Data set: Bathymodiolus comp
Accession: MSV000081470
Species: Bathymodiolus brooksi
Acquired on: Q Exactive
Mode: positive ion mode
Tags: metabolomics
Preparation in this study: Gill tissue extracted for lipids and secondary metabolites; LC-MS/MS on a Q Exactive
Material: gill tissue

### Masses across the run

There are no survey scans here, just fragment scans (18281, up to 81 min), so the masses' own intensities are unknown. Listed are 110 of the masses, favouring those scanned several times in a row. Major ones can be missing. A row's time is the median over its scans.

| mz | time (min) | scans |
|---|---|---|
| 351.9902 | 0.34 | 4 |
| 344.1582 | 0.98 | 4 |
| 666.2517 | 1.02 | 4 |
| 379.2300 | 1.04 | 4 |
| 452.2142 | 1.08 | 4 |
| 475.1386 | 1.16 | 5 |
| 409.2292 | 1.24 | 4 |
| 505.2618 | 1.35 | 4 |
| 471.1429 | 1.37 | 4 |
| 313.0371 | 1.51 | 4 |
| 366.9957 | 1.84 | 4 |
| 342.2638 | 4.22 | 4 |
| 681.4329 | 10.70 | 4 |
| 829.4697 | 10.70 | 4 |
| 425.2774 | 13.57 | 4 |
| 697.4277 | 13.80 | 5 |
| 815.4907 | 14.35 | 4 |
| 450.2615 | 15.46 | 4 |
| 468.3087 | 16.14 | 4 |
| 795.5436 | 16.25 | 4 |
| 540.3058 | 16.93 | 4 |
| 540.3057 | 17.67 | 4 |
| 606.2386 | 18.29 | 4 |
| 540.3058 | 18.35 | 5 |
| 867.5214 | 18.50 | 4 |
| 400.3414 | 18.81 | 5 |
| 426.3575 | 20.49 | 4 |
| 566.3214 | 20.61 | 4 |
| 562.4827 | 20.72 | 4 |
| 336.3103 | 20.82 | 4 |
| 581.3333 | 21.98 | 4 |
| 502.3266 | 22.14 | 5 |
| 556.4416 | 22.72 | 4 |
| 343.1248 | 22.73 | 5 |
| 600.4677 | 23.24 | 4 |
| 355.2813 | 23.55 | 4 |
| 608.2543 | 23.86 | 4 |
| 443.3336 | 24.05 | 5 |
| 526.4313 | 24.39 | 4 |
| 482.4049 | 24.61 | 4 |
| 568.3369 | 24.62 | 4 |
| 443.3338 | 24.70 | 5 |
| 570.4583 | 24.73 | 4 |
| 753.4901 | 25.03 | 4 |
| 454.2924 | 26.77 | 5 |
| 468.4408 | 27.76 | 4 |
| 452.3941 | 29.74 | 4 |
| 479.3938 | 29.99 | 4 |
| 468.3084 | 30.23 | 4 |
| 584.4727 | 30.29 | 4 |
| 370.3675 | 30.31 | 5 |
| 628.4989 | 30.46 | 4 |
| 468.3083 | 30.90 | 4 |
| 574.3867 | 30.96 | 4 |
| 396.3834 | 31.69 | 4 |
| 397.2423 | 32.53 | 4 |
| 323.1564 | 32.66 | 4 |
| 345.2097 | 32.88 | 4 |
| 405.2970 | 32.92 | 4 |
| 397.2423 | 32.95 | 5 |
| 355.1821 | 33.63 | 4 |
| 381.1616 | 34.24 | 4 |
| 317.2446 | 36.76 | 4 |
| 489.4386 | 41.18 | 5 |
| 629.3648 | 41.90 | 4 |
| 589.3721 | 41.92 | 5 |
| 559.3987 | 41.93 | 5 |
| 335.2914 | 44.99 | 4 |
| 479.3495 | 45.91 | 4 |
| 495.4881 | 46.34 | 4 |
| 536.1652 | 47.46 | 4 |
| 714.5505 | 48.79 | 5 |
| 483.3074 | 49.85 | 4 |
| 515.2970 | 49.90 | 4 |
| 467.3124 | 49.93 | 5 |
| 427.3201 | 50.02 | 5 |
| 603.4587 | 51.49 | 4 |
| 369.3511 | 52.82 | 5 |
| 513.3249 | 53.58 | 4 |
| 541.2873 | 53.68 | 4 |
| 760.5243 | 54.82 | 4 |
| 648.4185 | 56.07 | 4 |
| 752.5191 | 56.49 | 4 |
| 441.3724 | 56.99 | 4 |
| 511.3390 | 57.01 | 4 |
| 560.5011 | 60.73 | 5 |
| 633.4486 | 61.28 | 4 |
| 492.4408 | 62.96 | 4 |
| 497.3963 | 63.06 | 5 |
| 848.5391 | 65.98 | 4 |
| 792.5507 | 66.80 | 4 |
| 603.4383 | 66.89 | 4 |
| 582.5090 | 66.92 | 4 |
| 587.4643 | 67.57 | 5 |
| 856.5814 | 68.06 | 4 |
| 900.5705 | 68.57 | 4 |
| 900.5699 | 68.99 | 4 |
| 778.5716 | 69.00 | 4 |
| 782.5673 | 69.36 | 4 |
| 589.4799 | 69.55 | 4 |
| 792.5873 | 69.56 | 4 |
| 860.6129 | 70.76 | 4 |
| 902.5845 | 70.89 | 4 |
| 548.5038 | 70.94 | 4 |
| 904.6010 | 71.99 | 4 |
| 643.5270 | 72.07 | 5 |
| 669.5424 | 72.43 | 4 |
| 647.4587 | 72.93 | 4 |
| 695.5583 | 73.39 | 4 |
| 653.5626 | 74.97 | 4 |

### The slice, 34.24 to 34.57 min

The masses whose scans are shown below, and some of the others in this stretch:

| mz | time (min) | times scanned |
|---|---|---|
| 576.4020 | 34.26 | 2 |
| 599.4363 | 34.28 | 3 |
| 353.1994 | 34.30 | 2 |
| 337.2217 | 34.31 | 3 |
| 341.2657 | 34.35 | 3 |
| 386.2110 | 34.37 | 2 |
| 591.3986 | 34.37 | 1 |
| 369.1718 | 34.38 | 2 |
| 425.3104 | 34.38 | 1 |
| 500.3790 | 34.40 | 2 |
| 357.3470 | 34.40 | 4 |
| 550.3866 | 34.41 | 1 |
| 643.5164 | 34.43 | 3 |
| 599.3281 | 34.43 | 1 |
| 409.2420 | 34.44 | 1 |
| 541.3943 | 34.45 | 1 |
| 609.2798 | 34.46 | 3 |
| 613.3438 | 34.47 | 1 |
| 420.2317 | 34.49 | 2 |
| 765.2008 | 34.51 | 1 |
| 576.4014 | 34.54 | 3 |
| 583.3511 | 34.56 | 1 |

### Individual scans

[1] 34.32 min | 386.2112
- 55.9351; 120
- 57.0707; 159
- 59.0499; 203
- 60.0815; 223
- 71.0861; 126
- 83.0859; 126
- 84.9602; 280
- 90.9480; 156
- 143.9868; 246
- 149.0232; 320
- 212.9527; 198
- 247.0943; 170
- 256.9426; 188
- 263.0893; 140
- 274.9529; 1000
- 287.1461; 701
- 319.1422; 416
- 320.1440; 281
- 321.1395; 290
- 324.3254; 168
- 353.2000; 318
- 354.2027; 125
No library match. No formula scored well. Small ions: 83.0859 C6H11+, 71.0861 C5H11+.

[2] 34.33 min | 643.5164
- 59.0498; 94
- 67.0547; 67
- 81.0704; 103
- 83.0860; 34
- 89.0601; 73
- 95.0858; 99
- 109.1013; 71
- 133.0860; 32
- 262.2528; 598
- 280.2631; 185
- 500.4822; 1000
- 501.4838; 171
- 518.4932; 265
The ion is C36H72N2O5P+.

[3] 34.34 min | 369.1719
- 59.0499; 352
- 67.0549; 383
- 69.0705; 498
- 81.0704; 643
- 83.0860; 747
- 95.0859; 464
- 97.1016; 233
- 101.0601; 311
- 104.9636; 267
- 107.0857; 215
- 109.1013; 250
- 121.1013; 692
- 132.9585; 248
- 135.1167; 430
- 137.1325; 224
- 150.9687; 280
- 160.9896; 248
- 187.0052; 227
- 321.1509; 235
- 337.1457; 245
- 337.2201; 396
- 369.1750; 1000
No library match. No formula scored well. Precursor loses CH4O to 337.1457. Small ions: 137.1325 C10H17+, 135.1167 C10H15+, 121.1013 C9H13+, 109.1013 C8H13+, 107.0857 C8H11+, 101.0601 C5H9O2+, 97.1016 C7H13+, 95.0859 C7H11+, 83.0860 C6H11+, 81.0704 C6H9+, 69.0705 C5H9+, 67.0549 C5H7+.

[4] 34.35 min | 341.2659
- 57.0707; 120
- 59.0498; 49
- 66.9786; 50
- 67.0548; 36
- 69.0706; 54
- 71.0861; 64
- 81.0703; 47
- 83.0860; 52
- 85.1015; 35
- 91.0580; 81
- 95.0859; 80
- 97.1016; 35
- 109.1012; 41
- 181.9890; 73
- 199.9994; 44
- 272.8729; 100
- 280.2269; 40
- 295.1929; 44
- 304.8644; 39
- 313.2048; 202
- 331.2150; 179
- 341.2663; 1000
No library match. No formula scored well. Small ions: 109.1012 C8H13+, 97.1016 C7H13+, 95.0859 C7H11+, 85.1015 C6H13+, 83.0860 C6H11+, 81.0703 C6H9+, 71.0861 C5H11+, 67.0548 C5H7+, 59.0498 C3H7O+.

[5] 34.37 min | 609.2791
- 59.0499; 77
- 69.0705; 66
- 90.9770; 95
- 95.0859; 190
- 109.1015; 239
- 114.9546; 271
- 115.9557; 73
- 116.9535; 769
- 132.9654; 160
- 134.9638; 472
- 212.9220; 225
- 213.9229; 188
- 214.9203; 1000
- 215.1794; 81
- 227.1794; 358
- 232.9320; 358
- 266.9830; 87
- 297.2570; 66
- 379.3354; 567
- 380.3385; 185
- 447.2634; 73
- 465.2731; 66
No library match. No formula scored well. Small ions: 109.1015 C8H13+, 95.0859 C7H11+, 69.0705 C5H9+.

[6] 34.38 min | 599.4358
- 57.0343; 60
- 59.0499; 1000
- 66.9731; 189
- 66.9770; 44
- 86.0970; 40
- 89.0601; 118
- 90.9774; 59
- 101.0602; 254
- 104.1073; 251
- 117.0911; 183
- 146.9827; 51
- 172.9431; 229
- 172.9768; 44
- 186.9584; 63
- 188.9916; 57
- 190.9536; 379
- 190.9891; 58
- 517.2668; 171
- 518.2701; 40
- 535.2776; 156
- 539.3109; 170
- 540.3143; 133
[M+H]+ of C30H62O11; a weak lead is CC(O)COC(C)COC(C)COC(C)COC(C)COCC(C)OCC(C)OCC(C)OCC(C)OCC(C)O or something close to it. Some main peaks are unassigned, so the spectrum may be mixed.

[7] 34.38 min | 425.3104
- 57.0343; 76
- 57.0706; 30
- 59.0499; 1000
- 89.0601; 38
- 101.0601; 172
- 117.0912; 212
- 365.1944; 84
Likely PPG (7), CC(O)COC(C)COC(C)COC(C)COC(C)COC(C)COC(C)CO (C21H44O8, [M+H]+). (p = 0.71). Likely class: Organooxygen compounds.
Peaks: 117.0912 C6H13O2+; 101.0601 C5H9O2+; 59.0499 C3H7O+; 57.0343 C3H5O+
Candidates for C21H44O8 [M+H]+, with the chance of each: PPG (7), CC(O)COC(C)COC(C)COC(C)COC(C)COC(C)COC(C)CO (71%); other (29%)

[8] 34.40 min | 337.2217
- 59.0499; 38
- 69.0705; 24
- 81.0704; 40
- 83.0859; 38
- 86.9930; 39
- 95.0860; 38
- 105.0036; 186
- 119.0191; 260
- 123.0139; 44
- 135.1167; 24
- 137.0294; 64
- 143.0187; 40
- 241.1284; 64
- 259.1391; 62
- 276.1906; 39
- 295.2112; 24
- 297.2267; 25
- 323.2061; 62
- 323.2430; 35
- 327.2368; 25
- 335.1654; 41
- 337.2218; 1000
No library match. No formula scored well. Small ions: 135.1167 C10H15+, 95.0860 C7H11+, 83.0859 C6H11+, 81.0704 C6H9+, 69.0705 C5H9+.

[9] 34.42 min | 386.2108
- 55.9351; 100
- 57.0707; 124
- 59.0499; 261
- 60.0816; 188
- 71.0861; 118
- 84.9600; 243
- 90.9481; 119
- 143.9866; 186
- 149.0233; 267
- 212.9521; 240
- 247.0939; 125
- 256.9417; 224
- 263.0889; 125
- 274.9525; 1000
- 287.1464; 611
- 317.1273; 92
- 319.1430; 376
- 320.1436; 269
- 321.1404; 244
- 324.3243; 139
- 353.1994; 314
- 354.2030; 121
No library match. No formula scored well. Small ions: 149.0233 C8H5O3+, 71.0861 C5H11+. Commonly read as 149.0233 (phthalate), though other structures fit.

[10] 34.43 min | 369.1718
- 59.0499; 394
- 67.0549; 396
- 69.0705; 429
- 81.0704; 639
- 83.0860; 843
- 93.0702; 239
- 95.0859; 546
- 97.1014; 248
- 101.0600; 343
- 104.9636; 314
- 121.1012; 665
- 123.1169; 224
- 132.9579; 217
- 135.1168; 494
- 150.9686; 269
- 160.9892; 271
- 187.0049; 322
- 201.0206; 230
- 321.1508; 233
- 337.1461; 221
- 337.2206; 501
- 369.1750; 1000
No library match. No formula scored well. Precursor loses CH4O to 337.1461. Small ions: 135.1168 C10H15+, 123.1169 C9H15+, 121.1012 C9H13+, 101.0600 C5H9O2+, 97.1014 C7H13+, 95.0859 C7H11+, 93.0702 C7H9+, 83.0860 C6H11+, 81.0704 C6H9+, 69.0705 C5H9+, 67.0549 C5H7+.

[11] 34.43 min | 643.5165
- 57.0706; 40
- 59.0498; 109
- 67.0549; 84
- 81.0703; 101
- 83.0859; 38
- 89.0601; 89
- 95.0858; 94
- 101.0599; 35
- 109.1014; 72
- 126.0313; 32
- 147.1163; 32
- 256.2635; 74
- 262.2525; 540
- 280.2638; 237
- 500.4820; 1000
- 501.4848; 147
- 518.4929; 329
The ion is C36H72N2O5P+.

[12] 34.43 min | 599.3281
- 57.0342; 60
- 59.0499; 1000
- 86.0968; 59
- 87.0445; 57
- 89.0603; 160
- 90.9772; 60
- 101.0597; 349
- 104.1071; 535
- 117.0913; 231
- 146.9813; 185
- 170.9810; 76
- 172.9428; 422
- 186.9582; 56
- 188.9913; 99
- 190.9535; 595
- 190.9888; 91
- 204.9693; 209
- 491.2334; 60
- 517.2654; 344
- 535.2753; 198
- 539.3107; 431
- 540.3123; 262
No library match. No formula scored well. Small ions: 117.0913 C6H13O2+, 104.1071 C5H14NO+, 101.0597 C5H9O2+, 89.0603 C4H9O2+, 87.0445 C4H7O2+, 86.0968 C5H12N+, 57.0342 C3H5O+. Commonly read as 104.1071 (choline), 89.0603 (polyethylene glycol unit), though other structures fit.

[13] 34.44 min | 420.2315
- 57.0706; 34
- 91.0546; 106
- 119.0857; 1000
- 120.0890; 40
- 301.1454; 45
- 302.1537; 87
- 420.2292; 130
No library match. Tentative formulas, best first: C22H34N3O3S+ 0.55. The first would be C22H33N3O3S as [M+H]+. Under C22H34N3O3S+: fragment formulas: 302.1537 C13H24N3O3S+, 119.0857 C9H11+, 91.0546 C7H7+.

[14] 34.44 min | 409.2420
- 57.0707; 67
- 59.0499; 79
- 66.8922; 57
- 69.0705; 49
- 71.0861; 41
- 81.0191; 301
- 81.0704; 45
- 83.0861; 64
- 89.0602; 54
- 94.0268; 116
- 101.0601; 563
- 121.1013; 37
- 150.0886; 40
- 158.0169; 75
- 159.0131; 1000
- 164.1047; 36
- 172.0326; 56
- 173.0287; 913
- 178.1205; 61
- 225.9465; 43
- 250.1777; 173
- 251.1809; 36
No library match. No formula scored well. Small ions: 101.0601 C5H9O2+, 89.0602 C4H9O2+, 83.0861 C6H11+.

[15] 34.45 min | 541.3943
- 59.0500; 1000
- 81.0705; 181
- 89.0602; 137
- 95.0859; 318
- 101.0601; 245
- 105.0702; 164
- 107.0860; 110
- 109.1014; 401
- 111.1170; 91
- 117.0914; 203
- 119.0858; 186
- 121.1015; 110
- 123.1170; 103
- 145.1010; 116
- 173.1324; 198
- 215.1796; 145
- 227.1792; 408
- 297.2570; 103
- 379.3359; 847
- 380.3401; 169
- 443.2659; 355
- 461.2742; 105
Tentatively PPG (9), CC(O)COC(C)COC(C)COC(C)COC(C)COC(C)COC(C)COC(C)COC(C)CO (C27H56O10, [M+H]+). (p = 0.68). Likely class: Organooxygen compounds. A better scan would help confirm this.
Peaks: 227.1792 C17H23+; 215.1796 C16H23+; 173.1324 C13H17+; 145.1010 C11H13+; 123.1170 C9H15+; 121.1015 C9H13+; 119.0858 C9H11+; 117.0914 C6H13O2+; 111.1170 C8H15+; 109.1014 C8H13+; 107.0860 C8H11+; 105.0702 C8H9+; 101.0601 C5H9O2+; 95.0859 C7H11+; 89.0602 C4H9O2+; 81.0705 C6H9+; 59.0500 C3H7O+
Candidates for C27H56O10 [M+H]+, with the chance of each: PPG (9), CC(O)COC(C)COC(C)COC(C)COC(C)COC(C)COC(C)COC(C)COC(C)CO (68%); other (32%)

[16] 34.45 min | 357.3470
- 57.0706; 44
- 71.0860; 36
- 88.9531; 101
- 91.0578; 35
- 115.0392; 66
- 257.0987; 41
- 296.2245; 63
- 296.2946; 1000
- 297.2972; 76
Best ion formula, uncertain: C21H45N2O2+.

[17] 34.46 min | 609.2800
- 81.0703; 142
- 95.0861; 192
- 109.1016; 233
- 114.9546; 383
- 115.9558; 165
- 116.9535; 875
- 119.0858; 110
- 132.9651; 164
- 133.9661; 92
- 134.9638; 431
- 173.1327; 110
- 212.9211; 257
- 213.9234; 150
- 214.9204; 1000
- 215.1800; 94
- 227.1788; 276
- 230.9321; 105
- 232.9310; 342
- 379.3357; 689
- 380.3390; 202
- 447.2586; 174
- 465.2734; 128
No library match. No formula scored well. Small ions: 173.1327 C13H17+, 119.0858 C9H11+, 109.1016 C8H13+, 95.0861 C7H11+, 81.0703 C6H9+.

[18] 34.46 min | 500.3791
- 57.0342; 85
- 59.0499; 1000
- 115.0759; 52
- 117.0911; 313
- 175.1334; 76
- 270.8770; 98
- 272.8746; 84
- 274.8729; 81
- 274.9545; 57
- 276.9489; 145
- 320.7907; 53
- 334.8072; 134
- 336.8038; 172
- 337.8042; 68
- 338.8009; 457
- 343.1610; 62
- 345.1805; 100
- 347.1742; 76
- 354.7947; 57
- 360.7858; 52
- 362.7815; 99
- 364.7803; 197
Likely PPG (8), CC(O)COC(C)COC(C)COC(C)COC(C)COC(C)COC(C)COC(C)CO (C24H50O9, [M+NH4]+). (p = 0.79). Likely class: Organooxygen compounds. A better scan would help confirm this.
Peaks: 175.1334 C9H19O3+; 117.0911 C6H13O2+; 115.0759 C6H11O2+; 59.0499 C3H7O+; 57.0342 C3H5O+
Candidates for C24H50O9 [M+NH4]+, with the chance of each: PPG (8), CC(O)COC(C)COC(C)COC(C)COC(C)COC(C)COC(C)COC(C)CO (79%); other (21%)

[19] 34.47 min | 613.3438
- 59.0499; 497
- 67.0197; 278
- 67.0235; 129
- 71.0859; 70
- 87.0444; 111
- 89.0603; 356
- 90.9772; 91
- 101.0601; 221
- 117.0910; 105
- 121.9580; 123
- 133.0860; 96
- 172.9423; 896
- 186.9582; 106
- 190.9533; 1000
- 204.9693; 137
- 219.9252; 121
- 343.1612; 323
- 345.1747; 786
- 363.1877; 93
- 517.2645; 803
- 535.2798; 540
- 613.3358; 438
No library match. No formula scored well. Small ions: 133.0860 C6H13O3+, 117.0910 C6H13O2+, 101.0601 C5H9O2+, 89.0603 C4H9O2+, 87.0444 C4H7O2+, 71.0859 C5H11+. Commonly read as 89.0603 (polyethylene glycol unit), though other structures fit.

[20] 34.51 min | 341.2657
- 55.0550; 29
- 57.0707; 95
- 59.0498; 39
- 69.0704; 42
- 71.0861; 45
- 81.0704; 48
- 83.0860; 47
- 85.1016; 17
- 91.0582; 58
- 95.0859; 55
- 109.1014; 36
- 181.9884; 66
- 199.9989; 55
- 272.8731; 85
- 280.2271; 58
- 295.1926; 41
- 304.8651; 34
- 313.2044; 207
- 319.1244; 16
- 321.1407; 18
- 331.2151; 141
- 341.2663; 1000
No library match. No formula scored well. Small ions: 109.1014 C8H13+, 95.0859 C7H11+, 85.1016 C6H13+, 83.0860 C6H11+, 81.0704 C6H9+, 71.0861 C5H11+, 69.0704 C5H9+, 59.0498 C3H7O+.

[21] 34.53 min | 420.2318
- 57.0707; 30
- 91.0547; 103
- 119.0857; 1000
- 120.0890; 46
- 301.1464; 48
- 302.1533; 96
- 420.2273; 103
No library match. Tentative formulas, best first: C22H34N3O3S+ 0.10. Small ions: 119.0857 C9H11+, 91.0547 C7H7+.

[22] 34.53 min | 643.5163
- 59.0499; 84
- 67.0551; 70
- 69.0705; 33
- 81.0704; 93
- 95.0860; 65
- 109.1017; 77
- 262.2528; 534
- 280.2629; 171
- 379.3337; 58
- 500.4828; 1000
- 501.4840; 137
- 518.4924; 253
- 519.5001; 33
[M+H]+ of C36H71N2O5P; a weak lead is CCCCCCCCCC=CCCC=CC(O)C(COP(=O)(O)CCN)NC(=O)CCCCCCCCCCCCCCC or something close to it. (p = 0.52). Likely class: Sphingolipids.
Peaks: 500.4828 C34H62NO+; 262.2528 C18H32N+; 109.1017 C8H13+; 95.0860 C7H11+; 81.0704 C6H9+; 67.0551 C5H7+; 59.0499 C3H7O+
Candidates for C36H71N2O5P [M+H]+, with the chance of each: CCCCCCCCCC=CCCC=CC(O)C(COP(=O)(O)CCN)NC(=O)CCCCCCCCCCCCCCC (38%); other (62%)

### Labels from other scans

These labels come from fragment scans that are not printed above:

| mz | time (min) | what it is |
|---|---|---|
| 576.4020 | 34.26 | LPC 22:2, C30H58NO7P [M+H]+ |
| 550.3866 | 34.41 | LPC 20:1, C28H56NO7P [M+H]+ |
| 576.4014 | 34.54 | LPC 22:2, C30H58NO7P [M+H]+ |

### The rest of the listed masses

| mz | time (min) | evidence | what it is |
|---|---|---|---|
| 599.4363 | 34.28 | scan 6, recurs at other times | tentatively CC(O)COC(C)COC(C)COC(C)COC(C)COCC(C)OCC(C)OCC(C)OCC(C)OCC(C)O or an isomer, C30H62O11 [M+H]+ (the spectrum may be mixed), usually a lab contaminant (perhaps background, or a peak's tail) |
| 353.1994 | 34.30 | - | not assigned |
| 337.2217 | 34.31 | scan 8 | not assigned |
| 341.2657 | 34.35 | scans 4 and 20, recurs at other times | not assigned (perhaps background, or a peak's tail) |
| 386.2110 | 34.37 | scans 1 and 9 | not assigned |
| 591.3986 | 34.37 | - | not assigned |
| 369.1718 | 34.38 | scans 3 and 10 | not assigned |
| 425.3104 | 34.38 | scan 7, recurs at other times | likely PPG (7), C21H44O8 [M+H]+, usually a lab contaminant (perhaps background, or a peak's tail) |
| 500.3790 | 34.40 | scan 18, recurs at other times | likely PPG (8), C24H50O9 [M+NH4]+, usually a lab contaminant (perhaps background, or a peak's tail) |
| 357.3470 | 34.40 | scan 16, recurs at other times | tentatively C21H45N2O2+ (perhaps background, or a peak's tail) |
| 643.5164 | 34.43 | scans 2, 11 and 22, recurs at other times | tentatively CCCCCCCCCC=CCCC=CC(O)C(COP(=O)(O)CCN)NC(=O)CCCCCCCCCCCCCCC or an isomer, C36H71N2O5P [M+H]+ (perhaps background, or a peak's tail) |
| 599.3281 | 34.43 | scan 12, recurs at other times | not assigned (perhaps background, or a peak's tail) |
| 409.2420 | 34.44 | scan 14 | not assigned |
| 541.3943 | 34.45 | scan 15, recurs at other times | tentatively PPG (9), C27H56O10 [M+H]+, usually a lab contaminant (perhaps background, or a peak's tail) |
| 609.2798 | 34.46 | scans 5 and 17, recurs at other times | not assigned (perhaps background, or a peak's tail) |
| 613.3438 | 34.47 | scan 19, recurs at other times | not assigned (perhaps background, or a peak's tail) |
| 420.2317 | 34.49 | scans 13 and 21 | not assigned |
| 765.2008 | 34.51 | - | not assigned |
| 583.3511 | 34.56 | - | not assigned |